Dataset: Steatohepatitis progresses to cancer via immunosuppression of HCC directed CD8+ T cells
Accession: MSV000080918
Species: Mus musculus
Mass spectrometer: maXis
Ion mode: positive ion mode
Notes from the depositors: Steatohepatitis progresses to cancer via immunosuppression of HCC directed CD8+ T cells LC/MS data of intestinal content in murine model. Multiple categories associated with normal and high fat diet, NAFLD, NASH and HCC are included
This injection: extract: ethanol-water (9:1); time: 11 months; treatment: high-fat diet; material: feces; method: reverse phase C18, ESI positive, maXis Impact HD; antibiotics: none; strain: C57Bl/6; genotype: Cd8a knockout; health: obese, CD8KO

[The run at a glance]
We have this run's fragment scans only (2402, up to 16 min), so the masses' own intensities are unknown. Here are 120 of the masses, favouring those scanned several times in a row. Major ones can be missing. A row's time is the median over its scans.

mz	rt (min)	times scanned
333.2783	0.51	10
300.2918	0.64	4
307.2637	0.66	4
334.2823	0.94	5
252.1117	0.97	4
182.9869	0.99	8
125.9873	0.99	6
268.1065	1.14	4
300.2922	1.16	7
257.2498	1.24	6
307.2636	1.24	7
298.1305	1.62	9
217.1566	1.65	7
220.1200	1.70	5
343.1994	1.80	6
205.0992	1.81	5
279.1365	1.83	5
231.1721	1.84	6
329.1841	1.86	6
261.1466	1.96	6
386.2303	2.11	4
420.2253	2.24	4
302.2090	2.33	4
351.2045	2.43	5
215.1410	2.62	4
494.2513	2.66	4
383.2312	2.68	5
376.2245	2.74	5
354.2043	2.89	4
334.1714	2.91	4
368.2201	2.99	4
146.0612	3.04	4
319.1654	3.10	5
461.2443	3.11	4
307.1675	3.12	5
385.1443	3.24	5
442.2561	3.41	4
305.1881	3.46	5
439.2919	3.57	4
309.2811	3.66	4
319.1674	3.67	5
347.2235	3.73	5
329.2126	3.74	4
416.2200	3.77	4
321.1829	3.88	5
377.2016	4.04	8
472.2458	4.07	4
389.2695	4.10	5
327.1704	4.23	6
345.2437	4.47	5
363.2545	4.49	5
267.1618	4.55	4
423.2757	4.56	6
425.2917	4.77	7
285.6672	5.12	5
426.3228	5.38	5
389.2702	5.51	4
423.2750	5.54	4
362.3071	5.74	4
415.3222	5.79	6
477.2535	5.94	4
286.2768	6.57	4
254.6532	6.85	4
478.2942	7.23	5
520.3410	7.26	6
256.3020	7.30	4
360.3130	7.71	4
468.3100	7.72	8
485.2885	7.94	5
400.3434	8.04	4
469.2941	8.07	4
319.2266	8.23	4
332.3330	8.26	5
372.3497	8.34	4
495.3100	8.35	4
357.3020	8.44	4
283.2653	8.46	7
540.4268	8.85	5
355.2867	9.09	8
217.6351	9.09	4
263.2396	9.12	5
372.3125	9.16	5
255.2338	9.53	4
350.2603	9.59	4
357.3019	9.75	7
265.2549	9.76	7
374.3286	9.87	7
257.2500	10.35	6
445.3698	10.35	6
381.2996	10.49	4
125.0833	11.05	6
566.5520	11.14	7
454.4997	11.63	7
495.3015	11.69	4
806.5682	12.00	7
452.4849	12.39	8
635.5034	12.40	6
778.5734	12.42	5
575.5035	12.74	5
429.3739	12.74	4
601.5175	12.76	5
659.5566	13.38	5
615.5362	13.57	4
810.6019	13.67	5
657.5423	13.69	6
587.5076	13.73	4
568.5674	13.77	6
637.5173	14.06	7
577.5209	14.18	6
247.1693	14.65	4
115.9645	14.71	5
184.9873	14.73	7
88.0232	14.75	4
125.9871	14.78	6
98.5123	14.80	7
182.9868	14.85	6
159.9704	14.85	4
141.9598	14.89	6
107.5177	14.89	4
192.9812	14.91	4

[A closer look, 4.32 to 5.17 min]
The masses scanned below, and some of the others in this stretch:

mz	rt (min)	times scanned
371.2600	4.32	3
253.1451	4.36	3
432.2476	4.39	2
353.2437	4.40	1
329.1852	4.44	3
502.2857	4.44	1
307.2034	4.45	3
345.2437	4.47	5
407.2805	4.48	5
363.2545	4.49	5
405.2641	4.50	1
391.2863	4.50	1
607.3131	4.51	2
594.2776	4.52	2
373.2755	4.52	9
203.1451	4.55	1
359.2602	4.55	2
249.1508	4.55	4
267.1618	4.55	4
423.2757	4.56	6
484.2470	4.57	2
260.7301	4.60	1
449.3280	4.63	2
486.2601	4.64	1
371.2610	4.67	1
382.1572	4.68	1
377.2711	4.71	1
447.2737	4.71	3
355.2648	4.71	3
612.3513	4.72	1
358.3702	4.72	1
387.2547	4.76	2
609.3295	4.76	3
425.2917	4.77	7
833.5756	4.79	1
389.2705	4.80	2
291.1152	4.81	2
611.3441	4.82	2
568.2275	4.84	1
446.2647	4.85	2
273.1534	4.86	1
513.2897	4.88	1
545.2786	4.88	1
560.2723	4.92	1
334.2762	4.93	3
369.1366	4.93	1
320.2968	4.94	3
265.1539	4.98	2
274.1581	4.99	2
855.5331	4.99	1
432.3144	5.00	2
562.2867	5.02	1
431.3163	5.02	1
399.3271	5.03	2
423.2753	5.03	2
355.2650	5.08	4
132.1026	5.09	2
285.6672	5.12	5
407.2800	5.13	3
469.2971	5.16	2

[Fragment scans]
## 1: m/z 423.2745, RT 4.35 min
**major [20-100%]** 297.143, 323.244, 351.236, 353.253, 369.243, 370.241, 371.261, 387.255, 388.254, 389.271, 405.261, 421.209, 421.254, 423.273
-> Ion formula probably C24H39O6+.
Assigned peaks:
- 323.244 C16H35O6+ loss of C8H4
- 351.236 C24H31O2+
- 369.243 C24H33O3+ loss of 3 H2O
- 387.255 C24H35O4+ loss of 2 H2O
- 405.261 C24H37O5+ loss of H2O
- 423.273 C24H39O6+ precursor
Structure candidates for C24H38O6 [M+H]+, most likely first:
- CC(CCC(=O)O)C1CCC2C3C(O)CC4CC(O)CCC4(C)C3C(=O)C(O)C12C 0.15
- none of these 0.85

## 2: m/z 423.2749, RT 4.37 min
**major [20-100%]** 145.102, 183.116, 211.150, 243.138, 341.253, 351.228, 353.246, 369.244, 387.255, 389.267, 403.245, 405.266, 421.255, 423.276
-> Likely formula C24H38O6 ([M+H]+, ion C24H39O6+).

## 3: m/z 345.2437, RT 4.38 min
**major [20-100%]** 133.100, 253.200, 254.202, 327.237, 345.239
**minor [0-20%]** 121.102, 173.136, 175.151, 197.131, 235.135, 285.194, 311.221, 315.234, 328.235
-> Ion formula C22H33O3+; adduct and structure open. A better scan would help confirm this.

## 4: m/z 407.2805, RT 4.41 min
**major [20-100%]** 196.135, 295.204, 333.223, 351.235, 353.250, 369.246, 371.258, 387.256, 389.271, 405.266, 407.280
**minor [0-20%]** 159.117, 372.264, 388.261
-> [M+H]+ of C24H38O5; a weak lead is 3-Dehydrocholic acid, CC(CCC(=O)O)C1CCC2C3C(O)CC4CC(=O)CCC4(C)C3CC(O)C12C or something close to it. Class: Steroids and steroid derivatives.
Assigned peaks:
- 159.117 C12H15+
- 295.204 C21H27O+
- 353.250 C24H33O2+ loss of 3 H2O
- 371.258 C24H35O3+ loss of 2 H2O
- 389.271 C24H37O4+ loss of H2O
- 407.280 C24H39O5+ precursor
Structure candidates for C24H38O5 [M+H]+, most likely first:
- 3-Dehydrocholic acid, CC(CCC(=O)O)C1CCC2C3C(O)CC4CC(=O)CCC4(C)C3CC(O)C12C 0.24
- none of these 0.76

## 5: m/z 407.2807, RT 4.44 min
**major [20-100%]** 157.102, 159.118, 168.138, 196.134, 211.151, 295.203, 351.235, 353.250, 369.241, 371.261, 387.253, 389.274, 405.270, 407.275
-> Likely formula C24H38O5 ([M+H]+, ion C24H39O5+).

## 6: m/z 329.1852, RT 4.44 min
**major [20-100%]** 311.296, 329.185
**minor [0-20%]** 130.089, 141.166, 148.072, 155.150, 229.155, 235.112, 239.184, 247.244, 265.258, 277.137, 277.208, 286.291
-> Ion formula probably C17H26N2NaO3+. This ion alone may not settle the call.

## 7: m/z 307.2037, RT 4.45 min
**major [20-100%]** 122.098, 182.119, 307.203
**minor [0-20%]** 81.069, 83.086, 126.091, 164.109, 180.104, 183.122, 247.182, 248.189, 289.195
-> Ion formula probably C17H27N2O3+.
Assigned peaks:
- 81.069 C6H9+
- 83.086 C6H11+
- 122.098 C8H12N+ loss of C9H15NO3
- 126.091 C7H12NO+ loss of C10H15NO2
- 164.109 C10H14NO+ loss of C7H13NO2
- 180.104 C10H14NO2+ loss of C7H13NO
- 182.119 C10H16NO2+ loss of C7H11NO
- 247.182 C15H23N2O+ loss of C2H4O2
- 289.195 C17H25N2O2+ loss of H2O
- 307.203 C17H27N2O3+ precursor

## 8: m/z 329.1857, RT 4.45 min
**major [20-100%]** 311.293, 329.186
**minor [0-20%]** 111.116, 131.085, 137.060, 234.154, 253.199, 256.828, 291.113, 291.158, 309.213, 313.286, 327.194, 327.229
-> Ion formula probably C17H26N2NaO3+. This ion alone may not settle the call.

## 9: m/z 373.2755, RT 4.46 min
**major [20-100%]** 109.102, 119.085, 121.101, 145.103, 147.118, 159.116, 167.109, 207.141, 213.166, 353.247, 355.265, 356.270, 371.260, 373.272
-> Ion formula probably C24H37O3+.
Assigned peaks:
- 109.102 C8H13+
- 119.085 C9H11+
- 121.101 C9H13+
- 145.103 C11H13+
- 147.118 C11H15+
- 159.116 C12H15+
- 167.109 C10H15O2+
- 207.141 C13H19O2+ loss of C11H18O
- 213.166 C16H21+ loss of C8H16O3
- 355.265 C24H35O2+ loss of H2O
- 373.272 C24H37O3+ precursor

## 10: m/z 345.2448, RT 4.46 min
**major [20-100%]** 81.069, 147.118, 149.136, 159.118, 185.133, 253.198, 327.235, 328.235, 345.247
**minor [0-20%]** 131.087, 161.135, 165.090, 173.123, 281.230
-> Ion formula probably C22H33O3+.
Assigned peaks:
- 81.069 C6H9+
- 131.087 C10H11+
- 147.118 C11H15+ loss of C11H18O3
- 159.118 C12H15+ loss of C10H18O3
- 161.135 C12H17+ loss of C10H16O3
- 185.133 C14H17+ loss of C8H16O3
- 253.198 C19H25+ loss of C3H8O3
- 281.230 C21H29+ loss of CH2O2 + H2O
- 327.235 C22H31O2+ loss of H2O
- 345.247 C22H33O3+ precursor

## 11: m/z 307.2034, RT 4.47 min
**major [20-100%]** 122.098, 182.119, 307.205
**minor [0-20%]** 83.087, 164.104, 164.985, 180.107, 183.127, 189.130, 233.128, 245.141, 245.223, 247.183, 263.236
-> Ion formula probably C17H27N2O3+. A better scan would help confirm this.
Assigned peaks:
- 83.087 C6H11+
- 122.098 C8H12N+ loss of C9H15NO3
- 182.119 C10H16NO2+ loss of C7H11NO
- 189.130 C13H17O+ loss of C4H10N2O2
- 233.128 C13H17N2O2+ loss of C4H10O
- 247.183 C15H23N2O+ loss of C2H4O2
- 307.205 C17H27N2O3+ precursor

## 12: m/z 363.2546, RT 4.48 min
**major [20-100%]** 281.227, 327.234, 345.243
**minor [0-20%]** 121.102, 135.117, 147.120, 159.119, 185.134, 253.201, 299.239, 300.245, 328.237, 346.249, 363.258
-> Likely formula C22H34O4 ([M+H]+, ion C22H35O4+). Class: Steroids and steroid derivatives.
Assigned peaks:
- 121.102 C9H13+
- 135.117 C10H15+
- 159.119 C12H15+
- 185.134 C14H17+ loss of C8H18O4
- 281.227 C21H29+
- 299.239 C21H31O+ loss of CH2O2 + H2O
- 327.234 C22H31O2+ loss of 2 H2O
- 345.243 C22H33O3+ loss of H2O
- 363.258 C22H35O4+ precursor
Structure candidates, most likely first:
- CC1C(=O)OC2CC3C4CCC5CC(O)C(O)CC5(C)C4CCC3(C)C21 as [M+H]+ 0.07
- Dinorhyocholic acid, CC(C(=O)O)C1CCC2C3C(O)C(O)C4CC(O)CCC4(C)C3CCC12C as [M+H-H2O]+ 0.07
- none of these 0.86

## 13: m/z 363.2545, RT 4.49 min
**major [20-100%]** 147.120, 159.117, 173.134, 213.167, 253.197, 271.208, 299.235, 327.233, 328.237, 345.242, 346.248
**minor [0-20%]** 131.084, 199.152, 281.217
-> Likely formula C22H34O4 ([M+H]+, ion C22H35O4+). Class: Steroids and steroid derivatives.
Assigned peaks:
- 159.117 C12H15+
- 173.134 C13H17+ loss of C9H18O4
- 213.167 C16H21+ loss of C6H14O4
- 253.197 C19H25+
- 271.208 C19H27O+ loss of C3H8O3
- 327.233 C22H31O2+ loss of 2 H2O
- 345.242 C22H33O3+ loss of H2O
Structure candidates, most likely first:
- CC1C(=O)OC2CC3C4CCC5CC(O)C(O)CC5(C)C4CCC3(C)C21 as [M+H]+ 0.07
- Dinorhyocholic acid, CC(C(=O)O)C1CCC2C3C(O)C(O)C4CC(O)CCC4(C)C3CCC12C as [M+H-H2O]+ 0.07
- none of these 0.86

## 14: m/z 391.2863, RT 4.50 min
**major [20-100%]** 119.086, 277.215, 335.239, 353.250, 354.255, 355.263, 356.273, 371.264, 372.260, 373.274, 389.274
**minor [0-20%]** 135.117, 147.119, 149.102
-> Ion formula C24H39O4+; adduct and structure open. Class: Steroids and steroid derivatives.
Assigned peaks:
- 119.086 C9H11+
- 135.117 C10H15+
- 147.119 C11H15+
- 277.215 C18H29O2+ loss of C6H10O2
- 355.263 C24H35O2+ loss of 2 H2O
- 373.274 C24H37O3+ loss of H2O

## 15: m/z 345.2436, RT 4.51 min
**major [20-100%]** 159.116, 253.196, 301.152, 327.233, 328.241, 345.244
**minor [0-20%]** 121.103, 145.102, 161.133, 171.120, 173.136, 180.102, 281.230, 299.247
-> Comes out with scan 12, and the two masses fit one molecule, C22H34O4, as [M+H]+ there and [M+H-H2O]+ here. So this ion is probably C22H33O3+.
Assigned peaks:
- 121.103 C9H13+
- 145.102 C11H13+
- 159.116 C12H15+ loss of C10H18O3
- 161.133 C12H17+ loss of C10H16O3
- 253.196 C19H25+ loss of C3H8O3
- 281.230 C21H29+ loss of CH2O2 + H2O
- 327.233 C22H31O2+ loss of H2O
- 345.244 C22H33O3+ precursor
Structure candidates for C22H32O3 [M+H]+, most likely first:
- CC1C(=O)OC2CC3C4CCC5CC6OC6CC5(C)C4CCC3(C)C21 0.04
- CCC12CCC3C(CC=C4CC5(CCC43C)OCCO5)C1CCC2=O 0.03
- Vespertilin, CC1C(=O)OC2CC3C4CC=C5CC(O)CCC5(C)C4CCC3(C)C21 0.03
- none of these 0.90

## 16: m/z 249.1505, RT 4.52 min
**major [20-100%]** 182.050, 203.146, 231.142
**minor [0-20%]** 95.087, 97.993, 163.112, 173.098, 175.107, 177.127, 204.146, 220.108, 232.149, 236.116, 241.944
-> Ion formula C15H21O3+; adduct and structure open.
Assigned peaks:
- 95.087 C7H11+ loss of C8H10O3
- 163.112 C11H15O+ loss of C4H6O2
- 173.098 C12H13O+ loss of C3H8O2
- 177.127 C12H17O+ loss of C3H4O2
- 203.146 C14H19O+ loss of CH2O2
- 231.142 C15H19O2+ loss of H2O

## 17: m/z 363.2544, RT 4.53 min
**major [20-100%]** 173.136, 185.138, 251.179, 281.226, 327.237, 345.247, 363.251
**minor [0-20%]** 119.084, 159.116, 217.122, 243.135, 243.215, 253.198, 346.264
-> Ion formula probably C22H35O4+.
Assigned peaks:
- 119.084 C9H11+
- 159.116 C12H15+
- 217.122 C14H17O2+ loss of C8H18O2
- 251.179 C19H23+
- 253.198 C19H25+
- 281.226 C21H29+
- 327.237 C22H31O2+ loss of 2 H2O
- 345.247 C22H33O3+ loss of H2O
- 363.251 C22H35O4+ precursor

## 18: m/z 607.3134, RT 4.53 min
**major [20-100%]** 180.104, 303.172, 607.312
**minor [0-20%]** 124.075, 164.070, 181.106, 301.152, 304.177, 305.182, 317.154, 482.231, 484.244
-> Likely formula C33H42N4O7 ([M+H]+, ion C33H43N4O7+). Class: Tetrapyrroles and derivatives.
Assigned peaks:
- 180.104 C10H14NO2+
- 301.152 C12H21N4O5+
- 303.172 C17H23N2O3+
- 305.182 C12H25N4O5+
- 484.244 C26H34N3O6+ loss of C7H9NO
- 607.312 C33H43N4O7+ precursor

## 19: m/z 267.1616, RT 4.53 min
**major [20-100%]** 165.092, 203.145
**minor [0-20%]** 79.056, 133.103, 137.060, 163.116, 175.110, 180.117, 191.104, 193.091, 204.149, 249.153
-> Ion formula probably C15H23O4+.
Assigned peaks:
- 79.056 C6H7+ loss of C9H16O4
- 133.103 C10H13+ loss of C5H10O4
- 137.060 C8H9O2+ loss of C7H14O2
- 165.092 C10H13O2+ loss of C5H10O2
- 203.145 C14H19O+ loss of CH2O2 + H2O
- 249.153 C15H21O3+ loss of H2O

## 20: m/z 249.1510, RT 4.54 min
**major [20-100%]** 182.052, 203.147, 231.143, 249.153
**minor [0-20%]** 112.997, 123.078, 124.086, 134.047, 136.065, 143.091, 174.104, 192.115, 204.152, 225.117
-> Ion formula C15H21O3+; adduct and structure open. A better scan would help confirm this.

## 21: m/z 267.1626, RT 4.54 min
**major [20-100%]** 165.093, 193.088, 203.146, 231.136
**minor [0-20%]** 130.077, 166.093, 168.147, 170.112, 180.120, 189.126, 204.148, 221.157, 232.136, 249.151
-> Ion formula probably C15H23O4+. A better scan would help confirm this.
Assigned peaks:
- 165.093 C10H13O2+ loss of C5H10O2
- 189.126 C13H17O+ loss of C2H6O3
- 193.088 C11H13O3+ loss of C4H10O
- 203.146 C14H19O+ loss of CH2O2 + H2O
- 221.157 C14H21O2+ loss of CH2O2
- 249.151 C15H21O3+ loss of H2O

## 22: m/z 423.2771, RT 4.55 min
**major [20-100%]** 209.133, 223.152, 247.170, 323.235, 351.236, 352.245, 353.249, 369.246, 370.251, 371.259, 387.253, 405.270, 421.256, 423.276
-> Ion formula probably C24H39O6+.
Assigned peaks:
- 209.133 C16H17+
- 247.170 C16H23O2+ loss of C8H16O4
- 323.235 C23H31O+
- 351.236 C24H31O2+
- 369.246 C24H33O3+ loss of 3 H2O
- 387.253 C24H35O4+ loss of 2 H2O
- 405.270 C24H37O5+ loss of H2O
- 423.276 C24H39O6+ precursor

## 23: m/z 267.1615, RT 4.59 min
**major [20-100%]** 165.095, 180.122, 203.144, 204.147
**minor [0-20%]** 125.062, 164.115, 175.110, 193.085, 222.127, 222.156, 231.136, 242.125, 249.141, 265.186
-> Ion formula C15H23O4+; adduct and structure open. A better scan would help confirm this. Some main peaks are unassigned, so the spectrum may be mixed.

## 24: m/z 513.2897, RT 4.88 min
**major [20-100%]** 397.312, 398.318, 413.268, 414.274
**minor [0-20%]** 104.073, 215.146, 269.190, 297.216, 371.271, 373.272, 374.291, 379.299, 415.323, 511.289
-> Ion formula probably C27H45O7S+. This ion alone may not settle the call.
Assigned peaks:
- 269.190 C19H25O+
- 373.272 C24H37O3+ loss of C3H8O4S
- 397.312 C24H45O2S+ loss of C3O5
- 413.268 C26H37O4+
- 415.323 C27H43O3+ loss of H2O4S

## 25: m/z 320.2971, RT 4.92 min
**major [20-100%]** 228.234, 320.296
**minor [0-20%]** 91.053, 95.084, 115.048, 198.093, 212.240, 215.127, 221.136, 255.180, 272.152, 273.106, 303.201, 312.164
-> Ion formula probably C21H38NO+.
Assigned peaks:
- 91.053 C7H7+
- 95.084 C7H11+
- 212.240 C14H30N+ loss of C7H8O
- 228.234 C14H30NO+ loss of C7H8
- 320.296 C21H38NO+ precursor
Structure candidates for C21H38NO [M]+, most likely first:
- benzyl-(2-hydroxydodecyl)-dimethylazanium, CCCCCCCCCCC(O)C[N+](C)(C)Cc1ccccc1 0.43
- none of these 0.57

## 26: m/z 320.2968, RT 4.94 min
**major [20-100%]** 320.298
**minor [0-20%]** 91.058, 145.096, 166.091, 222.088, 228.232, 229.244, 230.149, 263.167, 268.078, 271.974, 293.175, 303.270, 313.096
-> Ion formula probably C21H38NO+. A better scan would help confirm this.

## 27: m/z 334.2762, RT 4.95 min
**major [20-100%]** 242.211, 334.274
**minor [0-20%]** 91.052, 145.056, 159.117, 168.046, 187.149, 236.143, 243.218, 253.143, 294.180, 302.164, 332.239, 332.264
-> Ion formula C21H36NO2+; adduct and structure open. A better scan would help confirm this.

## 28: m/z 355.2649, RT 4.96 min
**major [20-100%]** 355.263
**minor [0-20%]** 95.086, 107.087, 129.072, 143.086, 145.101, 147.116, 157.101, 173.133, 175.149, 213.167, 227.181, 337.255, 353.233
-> Ion formula probably C24H35O2+. Class: Steroids and steroid derivatives.
Assigned peaks:
- 95.086 C7H11+
- 107.087 C8H11+
- 129.072 C10H9+
- 143.086 C11H11+
- 145.101 C11H13+
- 147.116 C11H15+
- 157.101 C12H13+ loss of C12H22O2
- 173.133 C13H17+ loss of C11H18O2
- 175.149 C13H19+ loss of C11H16O2
- 213.167 C16H21+ loss of C8H14O2
- 227.181 C17H23+ loss of C7H12O2
- 337.255 C24H33O+ loss of H2O
- 355.263 C24H35O2+ precursor

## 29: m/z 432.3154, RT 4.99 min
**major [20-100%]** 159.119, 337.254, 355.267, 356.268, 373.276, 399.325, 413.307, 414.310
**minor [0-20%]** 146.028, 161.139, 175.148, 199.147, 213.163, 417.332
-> Ion formula probably C26H42NO4+. A better scan would help confirm this.
Assigned peaks:
- 159.119 C12H15+
- 175.148 C13H19+
- 199.147 C15H19+
- 213.163 C16H21+
- 337.254 C24H33O+
- 355.267 C24H35O2+ loss of C2H7NO2
- 373.276 C24H37O3+ loss of C2H5NO

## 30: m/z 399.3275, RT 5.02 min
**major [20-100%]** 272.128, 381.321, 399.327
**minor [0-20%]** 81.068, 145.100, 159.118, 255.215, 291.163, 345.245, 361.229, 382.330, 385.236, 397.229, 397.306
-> Ion formula probably C27H43O2+.
Assigned peaks:
- 145.100 C11H13+
- 159.118 C12H15+
- 255.215 C19H27+ loss of C8H16O2
- 381.321 C27H41O+ loss of H2O
- 399.327 C27H43O2+ precursor
Structure candidates for C27H44O3 [M+H-H2O]+, most likely first:
- Calcitriol, C=C1C(=CC=C2CCCC3(C)C2CCC3C(C)CCCC(C)(C)O)CC(O)CC1O 0.25
- epoxy-7alpha-hydroxycholesterol, CC(CCC1OC1(C)C)C1CCC2C3C(O)C=C4CC(O)CCC4(C)C3CCC12C 0.09
- Secalciferol, C=C1CCC(O)CC1=CC=C1CCCC2(C)C1CCC2C(C)CCC(O)C(C)(C)O 0.06
- Tacalcitol, C=C1C(=CC=C2CCCC3(C)C2CCC3C(C)CCC(O)C(C)C)CC(O)CC1O 0.03
- none of these 0.57

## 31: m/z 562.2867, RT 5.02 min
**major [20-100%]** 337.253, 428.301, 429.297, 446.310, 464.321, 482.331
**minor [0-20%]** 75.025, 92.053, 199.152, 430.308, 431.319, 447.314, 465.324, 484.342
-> Ion formula probably C27H48NO7S2+.
Assigned peaks:
- 92.053 C3H10NS+
- 199.152 C12H23S+
- 337.253 C24H33O+
- 431.319 C24H47O4S+ loss of C3HNO3S
- 464.321 C27H46NO3S+ loss of H2O4S
- 482.331 C27H48NO4S+ loss of SO3

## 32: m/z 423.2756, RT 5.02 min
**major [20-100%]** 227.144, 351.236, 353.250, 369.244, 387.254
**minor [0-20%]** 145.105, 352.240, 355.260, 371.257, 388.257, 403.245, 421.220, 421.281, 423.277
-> Likely formula C24H38O6 ([M+H]+, ion C24H39O6+). Class: Steroids and steroid derivatives.
Assigned peaks:
- 227.144 C16H19O+
- 351.236 C24H31O2+
- 369.244 C24H33O3+ loss of 3 H2O
- 387.254 C24H35O4+ loss of 2 H2O
- 423.277 C24H39O6+ precursor
Structure candidates for C24H38O6 [M+H]+, most likely first:
- CC(CCC(=O)O)C1CCC2C3C(=O)C(O)C4CC(O)CCC4(C)C3CC(O)C12C 0.07
- CC(CCC(=O)O)C1CCC2C3C(O)CC4CC(O)CCC4(C)C3C(=O)C(O)C12C 0.05
- CC(CCC(=O)O)C1CCC2C3C(O)CC4CC(=O)C(O)CC4(C)C3CC(O)C12C 0.03
- none of these 0.85

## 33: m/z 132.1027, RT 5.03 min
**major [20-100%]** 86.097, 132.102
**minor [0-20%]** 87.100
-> Ion formula C6H14NO2+; adduct and structure open. Class: Carboxylic acids and derivatives.
Assigned peaks:
- 86.097 C5H12N+ loss of CH2O2
- 132.102 C6H14NO2+ precursor

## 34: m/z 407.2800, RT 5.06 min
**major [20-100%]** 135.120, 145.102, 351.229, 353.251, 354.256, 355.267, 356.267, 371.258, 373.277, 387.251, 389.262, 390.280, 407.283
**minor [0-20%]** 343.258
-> Ion formula probably C24H39O5+.

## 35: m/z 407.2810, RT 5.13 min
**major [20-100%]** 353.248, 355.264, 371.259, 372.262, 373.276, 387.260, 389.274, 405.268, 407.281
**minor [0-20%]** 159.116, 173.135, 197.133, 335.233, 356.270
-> Ion formula C24H39O5+; adduct and structure open. A better scan would help confirm this.

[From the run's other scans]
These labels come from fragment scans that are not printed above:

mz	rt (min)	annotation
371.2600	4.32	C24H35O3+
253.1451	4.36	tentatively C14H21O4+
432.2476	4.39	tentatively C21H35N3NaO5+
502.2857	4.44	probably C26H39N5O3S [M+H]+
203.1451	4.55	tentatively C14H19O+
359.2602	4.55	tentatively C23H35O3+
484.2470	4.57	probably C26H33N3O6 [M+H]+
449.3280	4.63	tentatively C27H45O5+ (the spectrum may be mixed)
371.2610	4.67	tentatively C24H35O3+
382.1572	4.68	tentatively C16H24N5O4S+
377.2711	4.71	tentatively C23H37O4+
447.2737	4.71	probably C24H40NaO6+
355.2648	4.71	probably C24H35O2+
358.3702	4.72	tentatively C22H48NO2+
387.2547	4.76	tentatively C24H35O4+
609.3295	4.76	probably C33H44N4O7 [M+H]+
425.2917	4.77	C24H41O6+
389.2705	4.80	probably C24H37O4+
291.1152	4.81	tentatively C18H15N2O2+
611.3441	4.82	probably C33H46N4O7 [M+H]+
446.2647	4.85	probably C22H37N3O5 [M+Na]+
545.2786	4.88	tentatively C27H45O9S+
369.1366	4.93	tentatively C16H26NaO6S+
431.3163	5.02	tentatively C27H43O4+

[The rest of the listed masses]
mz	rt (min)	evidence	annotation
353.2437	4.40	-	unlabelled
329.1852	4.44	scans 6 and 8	tentatively C17H26N2NaO3+
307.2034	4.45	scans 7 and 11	tentatively C17H27N2O3+
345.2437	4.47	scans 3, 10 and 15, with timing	probably [M+H-H2O]+ of the molecule that gives 363.2545 (C22H34O4)
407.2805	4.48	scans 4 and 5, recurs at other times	tentatively 3-Dehydrocholic acid or an isomer, C24H38O5 [M+H]+ (perhaps background, or a peak's tail)
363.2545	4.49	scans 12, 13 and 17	probably C22H34O4 [M+H]+
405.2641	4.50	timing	probably [M+H-H2O]+ of the molecule that gives 423.2757 (C24H38O6)
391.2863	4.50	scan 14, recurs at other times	C24H39O4+ (perhaps background, or a peak's tail)
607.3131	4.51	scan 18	probably C33H42N4O7 [M+H]+
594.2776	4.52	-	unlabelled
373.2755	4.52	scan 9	tentatively C24H37O3+
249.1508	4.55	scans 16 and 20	C15H21O3+
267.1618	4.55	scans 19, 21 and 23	tentatively C15H23O4+
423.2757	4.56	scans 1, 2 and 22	probably C24H38O6 [M+H]+
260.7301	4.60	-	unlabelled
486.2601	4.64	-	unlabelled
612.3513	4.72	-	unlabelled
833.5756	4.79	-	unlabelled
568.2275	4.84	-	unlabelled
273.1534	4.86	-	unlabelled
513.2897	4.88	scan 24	tentatively C27H45O7S+
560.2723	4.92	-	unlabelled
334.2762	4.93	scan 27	probably C21H36NO2+
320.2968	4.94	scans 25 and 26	tentatively C21H38NO+
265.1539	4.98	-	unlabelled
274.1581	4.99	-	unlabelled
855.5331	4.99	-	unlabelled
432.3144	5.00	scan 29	tentatively C26H42NO4+
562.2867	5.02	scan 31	tentatively C27H48NO7S2+
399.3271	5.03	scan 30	tentatively C27H43O2+
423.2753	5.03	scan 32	probably C24H38O6 [M+H]+
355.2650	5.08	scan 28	tentatively C24H35O2+
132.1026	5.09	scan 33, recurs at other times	C6H14NO2+ (perhaps background, or a peak's tail)
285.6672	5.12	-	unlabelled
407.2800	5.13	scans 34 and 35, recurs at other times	tentatively C24H39O5+ (perhaps background, or a peak's tail)
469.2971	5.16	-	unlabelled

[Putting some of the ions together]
- At 4.49 min, 2 masses probably come from one molecule, C22H34O4: 363.2545 [M+H]+ and 345.2437 [M+H-H2O]+.
- At 4.56 min, 2 masses probably come from one molecule, C24H38O6: 423.2757 [M+H]+ and 405.2641 [M+H-H2O]+.